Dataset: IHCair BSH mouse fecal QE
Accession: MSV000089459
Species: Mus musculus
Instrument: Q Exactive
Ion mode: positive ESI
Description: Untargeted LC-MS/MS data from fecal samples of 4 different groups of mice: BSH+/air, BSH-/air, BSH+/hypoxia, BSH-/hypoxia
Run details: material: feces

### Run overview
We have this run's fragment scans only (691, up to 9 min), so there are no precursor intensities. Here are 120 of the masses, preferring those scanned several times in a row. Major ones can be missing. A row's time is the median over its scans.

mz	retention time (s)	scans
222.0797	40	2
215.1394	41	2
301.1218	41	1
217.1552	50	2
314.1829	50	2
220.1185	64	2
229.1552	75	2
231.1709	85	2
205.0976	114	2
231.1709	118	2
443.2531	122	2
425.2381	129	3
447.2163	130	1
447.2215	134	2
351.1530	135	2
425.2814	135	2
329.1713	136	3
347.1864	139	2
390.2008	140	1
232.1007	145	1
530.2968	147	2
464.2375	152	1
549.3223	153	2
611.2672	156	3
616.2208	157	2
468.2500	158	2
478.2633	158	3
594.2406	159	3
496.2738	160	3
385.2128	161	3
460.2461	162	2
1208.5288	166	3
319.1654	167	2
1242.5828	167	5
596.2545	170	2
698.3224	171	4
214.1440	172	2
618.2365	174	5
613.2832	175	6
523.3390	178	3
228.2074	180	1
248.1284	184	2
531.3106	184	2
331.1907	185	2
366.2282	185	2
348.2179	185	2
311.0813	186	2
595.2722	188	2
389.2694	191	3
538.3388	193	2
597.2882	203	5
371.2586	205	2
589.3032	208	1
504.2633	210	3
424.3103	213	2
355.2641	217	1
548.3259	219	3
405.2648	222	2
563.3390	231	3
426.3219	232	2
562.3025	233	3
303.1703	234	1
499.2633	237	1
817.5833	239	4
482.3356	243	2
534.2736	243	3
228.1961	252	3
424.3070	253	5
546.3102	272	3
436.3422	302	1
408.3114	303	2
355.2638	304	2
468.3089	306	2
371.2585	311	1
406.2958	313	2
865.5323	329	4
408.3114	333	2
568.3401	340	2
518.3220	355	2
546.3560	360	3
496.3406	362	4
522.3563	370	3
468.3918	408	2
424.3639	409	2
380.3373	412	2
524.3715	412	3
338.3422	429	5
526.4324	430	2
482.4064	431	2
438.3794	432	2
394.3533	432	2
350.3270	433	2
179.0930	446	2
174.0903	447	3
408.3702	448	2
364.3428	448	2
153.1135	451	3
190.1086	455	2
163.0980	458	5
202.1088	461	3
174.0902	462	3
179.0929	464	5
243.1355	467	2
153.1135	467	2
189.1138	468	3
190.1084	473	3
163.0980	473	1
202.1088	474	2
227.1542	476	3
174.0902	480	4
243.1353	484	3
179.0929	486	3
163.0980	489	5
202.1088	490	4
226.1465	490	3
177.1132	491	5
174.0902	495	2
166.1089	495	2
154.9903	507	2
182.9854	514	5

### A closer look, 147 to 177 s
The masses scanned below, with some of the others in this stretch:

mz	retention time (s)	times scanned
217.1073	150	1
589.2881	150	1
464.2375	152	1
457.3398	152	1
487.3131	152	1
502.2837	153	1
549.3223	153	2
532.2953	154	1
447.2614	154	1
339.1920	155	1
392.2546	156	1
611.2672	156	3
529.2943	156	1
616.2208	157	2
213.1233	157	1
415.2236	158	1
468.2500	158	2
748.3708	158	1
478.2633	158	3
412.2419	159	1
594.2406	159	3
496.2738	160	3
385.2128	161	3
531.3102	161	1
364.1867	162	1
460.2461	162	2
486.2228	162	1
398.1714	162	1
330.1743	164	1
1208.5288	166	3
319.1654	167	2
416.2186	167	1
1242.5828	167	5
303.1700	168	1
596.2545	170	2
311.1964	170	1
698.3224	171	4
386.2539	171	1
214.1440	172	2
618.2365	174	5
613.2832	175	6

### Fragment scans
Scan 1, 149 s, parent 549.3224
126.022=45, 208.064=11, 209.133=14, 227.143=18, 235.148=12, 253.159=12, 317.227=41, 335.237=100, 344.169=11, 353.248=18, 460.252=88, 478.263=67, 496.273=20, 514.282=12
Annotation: C26H49N2O8S+; most likely C26H45NO8S as [M+NH4]+. No structure assigned. Class: Steroids and steroid derivatives. This scan alone may not settle the call.
Peak assignments:
- 514.282: C26H44NO7S+
- 496.273: C26H42NO6S+
- 478.263: C26H40NO5S+
- 460.252: C26H38NO4S+
- 317.227: C16H33N2O2S+
- 227.143: C16H19O+
- 208.064: C7H14NO4S+
- 126.022: C2H8NO3S+

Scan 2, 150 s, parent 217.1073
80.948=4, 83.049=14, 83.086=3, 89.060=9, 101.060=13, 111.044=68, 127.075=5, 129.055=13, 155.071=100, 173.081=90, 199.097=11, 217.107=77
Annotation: [M+H]+ of C10H16O5; best candidate, uncertain: Lactone G (AA-DEG), O=C1CCCCC(=O)OCCOCCO1.
Peak assignments:
- 217.107: precursor
- 199.097: C10H15O4+
- 173.081: C8H13O4+
- 155.071: C8H11O3+
- 129.055: C6H9O3+
- 127.075: C7H11O2+
- 111.044: C6H7O2+
- 101.060: C5H9O2+
- 89.060: C4H9O2+
- 83.049: C5H7O+
Candidates for C10H16O5 [M+H]+, with the chance of each:
- Lactone G (AA-DEG), O=C1CCCCC(=O)OCCOCCO1 62%
- not listed 38%

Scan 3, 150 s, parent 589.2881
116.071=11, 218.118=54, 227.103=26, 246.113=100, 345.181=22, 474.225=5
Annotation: Tentative composition C29H41N4O9+.
Peak assignments:
- 474.225: C24H32N3O7+
- 345.181: C19H25N2O4+
- 246.113: C14H16NO3+
- 227.103: C10H15N2O4+
- 218.118: C13H16NO2+
- 116.071: C5H10NO2+

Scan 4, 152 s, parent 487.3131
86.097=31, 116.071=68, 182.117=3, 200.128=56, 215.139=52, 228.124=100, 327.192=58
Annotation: Fragments with one fitting formula: 116.071 C5H10NO2+, 86.097 C5H12N+. Possible markers: 86.097 (leucine or isoleucine immonium). Ranked ion formulas (unconfirmed): C23H43N4O7+, score 0.09. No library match.

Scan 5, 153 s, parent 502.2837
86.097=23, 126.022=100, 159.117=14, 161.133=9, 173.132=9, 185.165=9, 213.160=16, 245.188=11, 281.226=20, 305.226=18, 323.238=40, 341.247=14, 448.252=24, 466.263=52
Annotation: C25H44NO7S+; most likely C25H43NO7S as [M+H]+. No structure assigned. Class: Steroids and steroid derivatives.
Peak assignments:
- 466.263: C25H40NO5S+
- 448.252: C25H38NO4S+
- 341.247: C23H33O2+
- 323.238: C23H31O+
- 305.226: C23H29+
- 173.132: C13H17+
- 161.133: C12H17+
- 159.117: C12H15+
- 126.022: C2H8NO3S+
- 86.097: C5H12N+
Candidates for C25H43NO7S [M+H]+, with the chance of each:
- CC(CC(=O)NCCS(=O)(=O)O)C1CCC2C3C(O)C(O)C4CC(O)CCC4(C)C3CCC12C (in silico) 12%
- not listed 88%

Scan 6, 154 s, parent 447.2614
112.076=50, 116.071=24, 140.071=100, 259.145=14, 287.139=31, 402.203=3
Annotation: Fragments with one fitting formula: 140.071 C7H10NO2+, 116.071 C5H10NO2+, 112.076 C6H10NO+. Ranked ion formulas (unconfirmed): C23H35N4O5+, score 0.25. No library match.

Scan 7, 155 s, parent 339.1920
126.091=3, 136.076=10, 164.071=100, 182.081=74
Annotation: Tentative composition C17H27N2O5+. This ion alone may not settle the call.
Peak assignments:
- 182.081: C9H12NO3+
- 164.071: C9H10NO2+
- 136.076: C8H10NO+

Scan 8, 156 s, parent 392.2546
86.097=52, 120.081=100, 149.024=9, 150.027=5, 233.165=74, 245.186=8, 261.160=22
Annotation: Tentatively Phe-Leu-Ile, CCC(C)C(NC(=O)C(CC(C)C)NC(=O)C(N)Cc1ccccc1)C(=O)O or a related isomer (C21H33N3O4, [M+H]+). Class: Polypeptides.
Peak assignments:
- 261.160: C15H21N2O2+
- 245.186: C12H25N2O3+
- 233.165: C14H21N2O+
- 149.024: C8H5O3+
- 120.081: C8H10N+
- 86.097: C5H12N+

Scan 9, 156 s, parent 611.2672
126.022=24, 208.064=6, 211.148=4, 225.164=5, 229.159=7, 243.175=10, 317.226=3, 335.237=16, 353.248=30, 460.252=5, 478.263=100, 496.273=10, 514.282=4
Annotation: C26H47N2O10S2+; most likely C26H43NO10S2 as [M+NH4]+. No structure assigned.

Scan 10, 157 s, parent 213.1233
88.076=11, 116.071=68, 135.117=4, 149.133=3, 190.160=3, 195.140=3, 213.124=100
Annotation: Tentative composition C10H17N2O3+. Class: Carboxylic acids and derivatives.
Peak assignments:
- 213.124: precursor
- 116.071: C5H10NO2+
- 88.076: C4H10NO+

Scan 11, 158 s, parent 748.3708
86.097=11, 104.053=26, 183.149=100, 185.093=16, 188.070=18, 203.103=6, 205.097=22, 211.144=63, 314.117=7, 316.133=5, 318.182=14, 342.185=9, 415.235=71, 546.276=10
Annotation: Tentatively CSCCC(NC(=O)C(NC(=O)C(N)C(C)O)C(C)O)C(=O)N1CCCC1C(=O)NC(CC(C)C)C(=O)NC(Cc1c[nH]c2ccccc12)C(=O)O or a related isomer (C35H53N7O9S, [M+H]+). Class: Carboxylic acids and derivatives.
Peak assignments:
- 318.182: C17H24N3O3+
- 211.144: C11H19N2O2+
- 205.097: C11H13N2O2+
- 203.103: C8H15N2O4+
- 188.070: C11H10NO2+
- 185.093: C8H13N2O3+
- 183.149: C10H19N2O+
- 104.053: C4H10NS+
- 86.097: C5H12N+
Candidates for C35H53N7O9S [M+H]+, with the chance of each:
- CSCCC(NC(=O)C(NC(=O)C(N)C(C)O)C(C)O)C(=O)N1CCCC1C(=O)NC(CC(C)C)C(=O)NC(Cc1c[nH]c2ccccc12)C(=O)O 33%
- not listed 67%

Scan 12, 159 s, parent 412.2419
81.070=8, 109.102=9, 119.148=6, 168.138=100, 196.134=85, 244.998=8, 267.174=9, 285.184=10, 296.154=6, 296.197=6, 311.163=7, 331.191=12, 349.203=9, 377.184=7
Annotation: Fragments with one fitting formula: 168.138 C10H18NO+, 109.102 C8H13+, 81.070 C6H9+. No confident formula. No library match.

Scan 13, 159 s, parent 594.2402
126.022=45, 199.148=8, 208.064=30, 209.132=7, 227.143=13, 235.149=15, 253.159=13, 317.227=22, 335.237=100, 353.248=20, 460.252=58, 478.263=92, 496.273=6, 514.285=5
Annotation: Appears at about the same time as scan 9, and the two masses fit one molecule, C26H43NO10S2, as [M+NH4]+ there and [M+H]+ here. The ion is then C26H44NO10S2+.
Peak assignments:
- 514.285: C26H44NO7S+
- 496.273: C26H42NO6S+
- 353.248: C24H33O2+
- 335.237: C24H31O+
- 317.227: C24H29+
- 253.159: C18H21O+
- 235.149: C18H19+
- 227.143: C16H19O+
- 209.132: C16H17+
- 208.064: C7H14NO4S+
- 199.148: C15H19+
- 126.022: C2H8NO3S+
Candidates for C26H43NO10S2 [M+H]+, with the chance of each:
- CC(CCC(=O)NCCS(=O)(=O)O)C1CCC2C3C(OS(=O)(=O)O)CC4CC(=O)CCC4(C)C3CC(O)C12C (in silico) 10%
- CC(CCC(=O)NCCS(=O)(=O)O)C1CCC2C3C(=O)CC4CC(OS(=O)(=O)O)CCC4(C)C3CC(O)C12C (in silico) 4%
- CC(CCC(=O)NCCS(=O)(=O)O)C1CCC2C3C(O)CC4CC(=O)CCC4(C)C3CC(OS(=O)(=O)O)C12C (in silico) 3%
- not listed 83%

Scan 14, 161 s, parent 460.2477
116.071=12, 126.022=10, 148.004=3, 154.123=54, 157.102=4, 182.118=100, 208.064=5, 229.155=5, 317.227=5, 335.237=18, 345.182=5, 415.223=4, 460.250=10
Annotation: Fragments with one fitting formula: 154.123 C9H16NO+, 116.071 C5H10NO2+. No confident formula. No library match.

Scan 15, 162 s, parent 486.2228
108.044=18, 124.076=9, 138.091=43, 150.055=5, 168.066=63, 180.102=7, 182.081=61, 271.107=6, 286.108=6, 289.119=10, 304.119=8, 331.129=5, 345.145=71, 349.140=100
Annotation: Fragments with one fitting formula: 168.066 C8H10NO3+, 138.091 C8H12NO+, 124.076 C7H10NO+, 108.044 C6H6NO+. No confident formula. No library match.

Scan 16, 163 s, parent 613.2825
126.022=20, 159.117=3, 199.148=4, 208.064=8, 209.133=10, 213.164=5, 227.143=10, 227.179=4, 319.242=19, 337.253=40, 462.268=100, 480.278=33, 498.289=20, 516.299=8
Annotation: Ion formula C26H49N2O10S2+; adduct and structure open. Class: Steroids and steroid derivatives.
Peak assignments:
- 516.299: C26H46NO7S+
- 227.143: C16H19O+
- 213.164: C16H21+
- 208.064: C7H14NO4S+
- 199.148: C15H19+
- 126.022: C2H8NO3S+

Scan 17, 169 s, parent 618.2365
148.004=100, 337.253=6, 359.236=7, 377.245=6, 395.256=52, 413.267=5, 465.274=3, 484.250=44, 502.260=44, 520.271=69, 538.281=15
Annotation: Tentatively 3-Sulfocholyltaurine, CC(CCC(=O)NCCS(=O)(=O)O)C1CCC2C3C(O)CC4CC(OS(=O)(=O)O)CCC4(C)C3CC(O)C12C or a related isomer (C26H45NO10S2, [M+Na]+). Class: Steroids and steroid derivatives.
Peak assignments:
- 538.281: C26H45NNaO7S+
- 520.271: C26H43NNaO6S+
- 502.260: C25H42O8S+•
- 413.267: C24H38NaO4+
Candidates for C26H45NO10S2 [M+Na]+, with the chance of each:
- 3-Sulfocholyltaurine, CC(CCC(=O)NCCS(=O)(=O)O)C1CCC2C3C(O)CC4CC(OS(=O)(=O)O)CCC4(C)C3CC(O)C12C 14%
- CC(CCC(=O)NCCS(=O)(=O)O)C1CCC2C3C(OS(=O)(=O)O)CC4CC(O)CCC4(C)C3CC(O)C12C 9%
- CC(CCC(=O)NCCS(=O)(=O)O)C1CCC2C3C(OS(=O)(=O)O)C(O)C4CC(O)CCC4(C)C3CCC12C 7%
- not listed 70%

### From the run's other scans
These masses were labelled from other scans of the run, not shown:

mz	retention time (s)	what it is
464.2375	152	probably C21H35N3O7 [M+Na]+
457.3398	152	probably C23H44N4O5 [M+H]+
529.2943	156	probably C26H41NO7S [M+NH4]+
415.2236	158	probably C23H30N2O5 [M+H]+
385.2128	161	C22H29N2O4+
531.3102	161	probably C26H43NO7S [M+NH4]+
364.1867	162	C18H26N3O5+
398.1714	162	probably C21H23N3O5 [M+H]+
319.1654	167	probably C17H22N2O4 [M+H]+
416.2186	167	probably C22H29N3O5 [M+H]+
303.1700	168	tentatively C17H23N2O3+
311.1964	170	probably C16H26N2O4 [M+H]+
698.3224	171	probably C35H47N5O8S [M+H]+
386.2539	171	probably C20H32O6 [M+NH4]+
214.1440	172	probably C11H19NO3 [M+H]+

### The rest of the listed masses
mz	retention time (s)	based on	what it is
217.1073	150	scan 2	tentatively Lactone G (AA-DEG), C10H16O5 [M+H]+, usually a lab contaminant
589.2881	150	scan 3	tentatively C29H41N4O9+
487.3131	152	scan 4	unassigned
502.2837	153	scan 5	probably C25H43NO7S [M+H]+
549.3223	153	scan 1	probably C26H45NO8S [M+NH4]+
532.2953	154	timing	probably [M+H]+ of the molecule that gives 549.3223 (C26H45NO8S)
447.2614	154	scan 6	unassigned
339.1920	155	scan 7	tentatively C17H27N2O5+
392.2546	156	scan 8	tentatively Phe-Leu-Ile or an isomer, C21H33N3O4 [M+H]+
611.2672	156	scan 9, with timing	probably [M+NH4]+ of the molecule that gives 594.2406 (C26H43NO10S2)
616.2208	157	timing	probably [M+Na]+ of the molecule that gives 594.2406 (C26H43NO10S2)
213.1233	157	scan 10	tentatively C10H17N2O3+
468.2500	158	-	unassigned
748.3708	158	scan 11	tentatively CSCCC(NC(=O)C(NC(=O)C(N)C(C)O)C(C)O)C(=O)N1CCCC1C(=O)NC(CC(C)C)C(=O)NC(Cc1c[nH]c2ccccc12)C(=O)O or an isomer, C35H53N7O9S [M+H]+
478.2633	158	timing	probably [M+H-2H2O]+ of the molecule that gives 531.3102 (C26H43NO7S)
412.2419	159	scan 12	unassigned
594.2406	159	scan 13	probably C26H43NO10S2 [M+H]+
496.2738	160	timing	probably [M+H-H2O]+ of the molecule that gives 531.3102 (C26H43NO7S)
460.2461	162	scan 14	unassigned
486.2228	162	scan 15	unassigned
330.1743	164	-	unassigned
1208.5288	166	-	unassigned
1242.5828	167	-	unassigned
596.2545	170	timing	probably [M+H]+ of the molecule that gives 618.2365 (tentatively 3-Sulfocholyltaurine or an isomer)
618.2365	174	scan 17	tentatively 3-Sulfocholyltaurine or an isomer, C26H45NO10S2 [M+Na]+
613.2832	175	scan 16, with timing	probably [M+NH4]+ of the molecule that gives 618.2365 (tentatively 3-Sulfocholyltaurine or an isomer)

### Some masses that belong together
- At 153 s, 2 masses probably come from one molecule, C26H45NO8S: 549.3223 [M+NH4]+ and 532.2953 [M+H]+.
- At 159 s, 3 masses probably come from one molecule, C26H43NO10S2: 594.2406 [M+H]+, 616.2208 [M+Na]+ and 611.2672 [M+NH4]+.
- At 161 s, 3 masses probably come from one molecule, C26H43NO7S: 531.3102 [M+NH4]+, 496.2738 [M+H-H2O]+ and 478.2633 [M+H-2H2O]+.
- At 174 s, 3 masses probably come from one molecule, tentatively 3-Sulfocholyltaurine or an isomer (C26H45NO10S2): 618.2365 [M+Na]+, 596.2545 [M+H]+ and 613.2832 [M+NH4]+.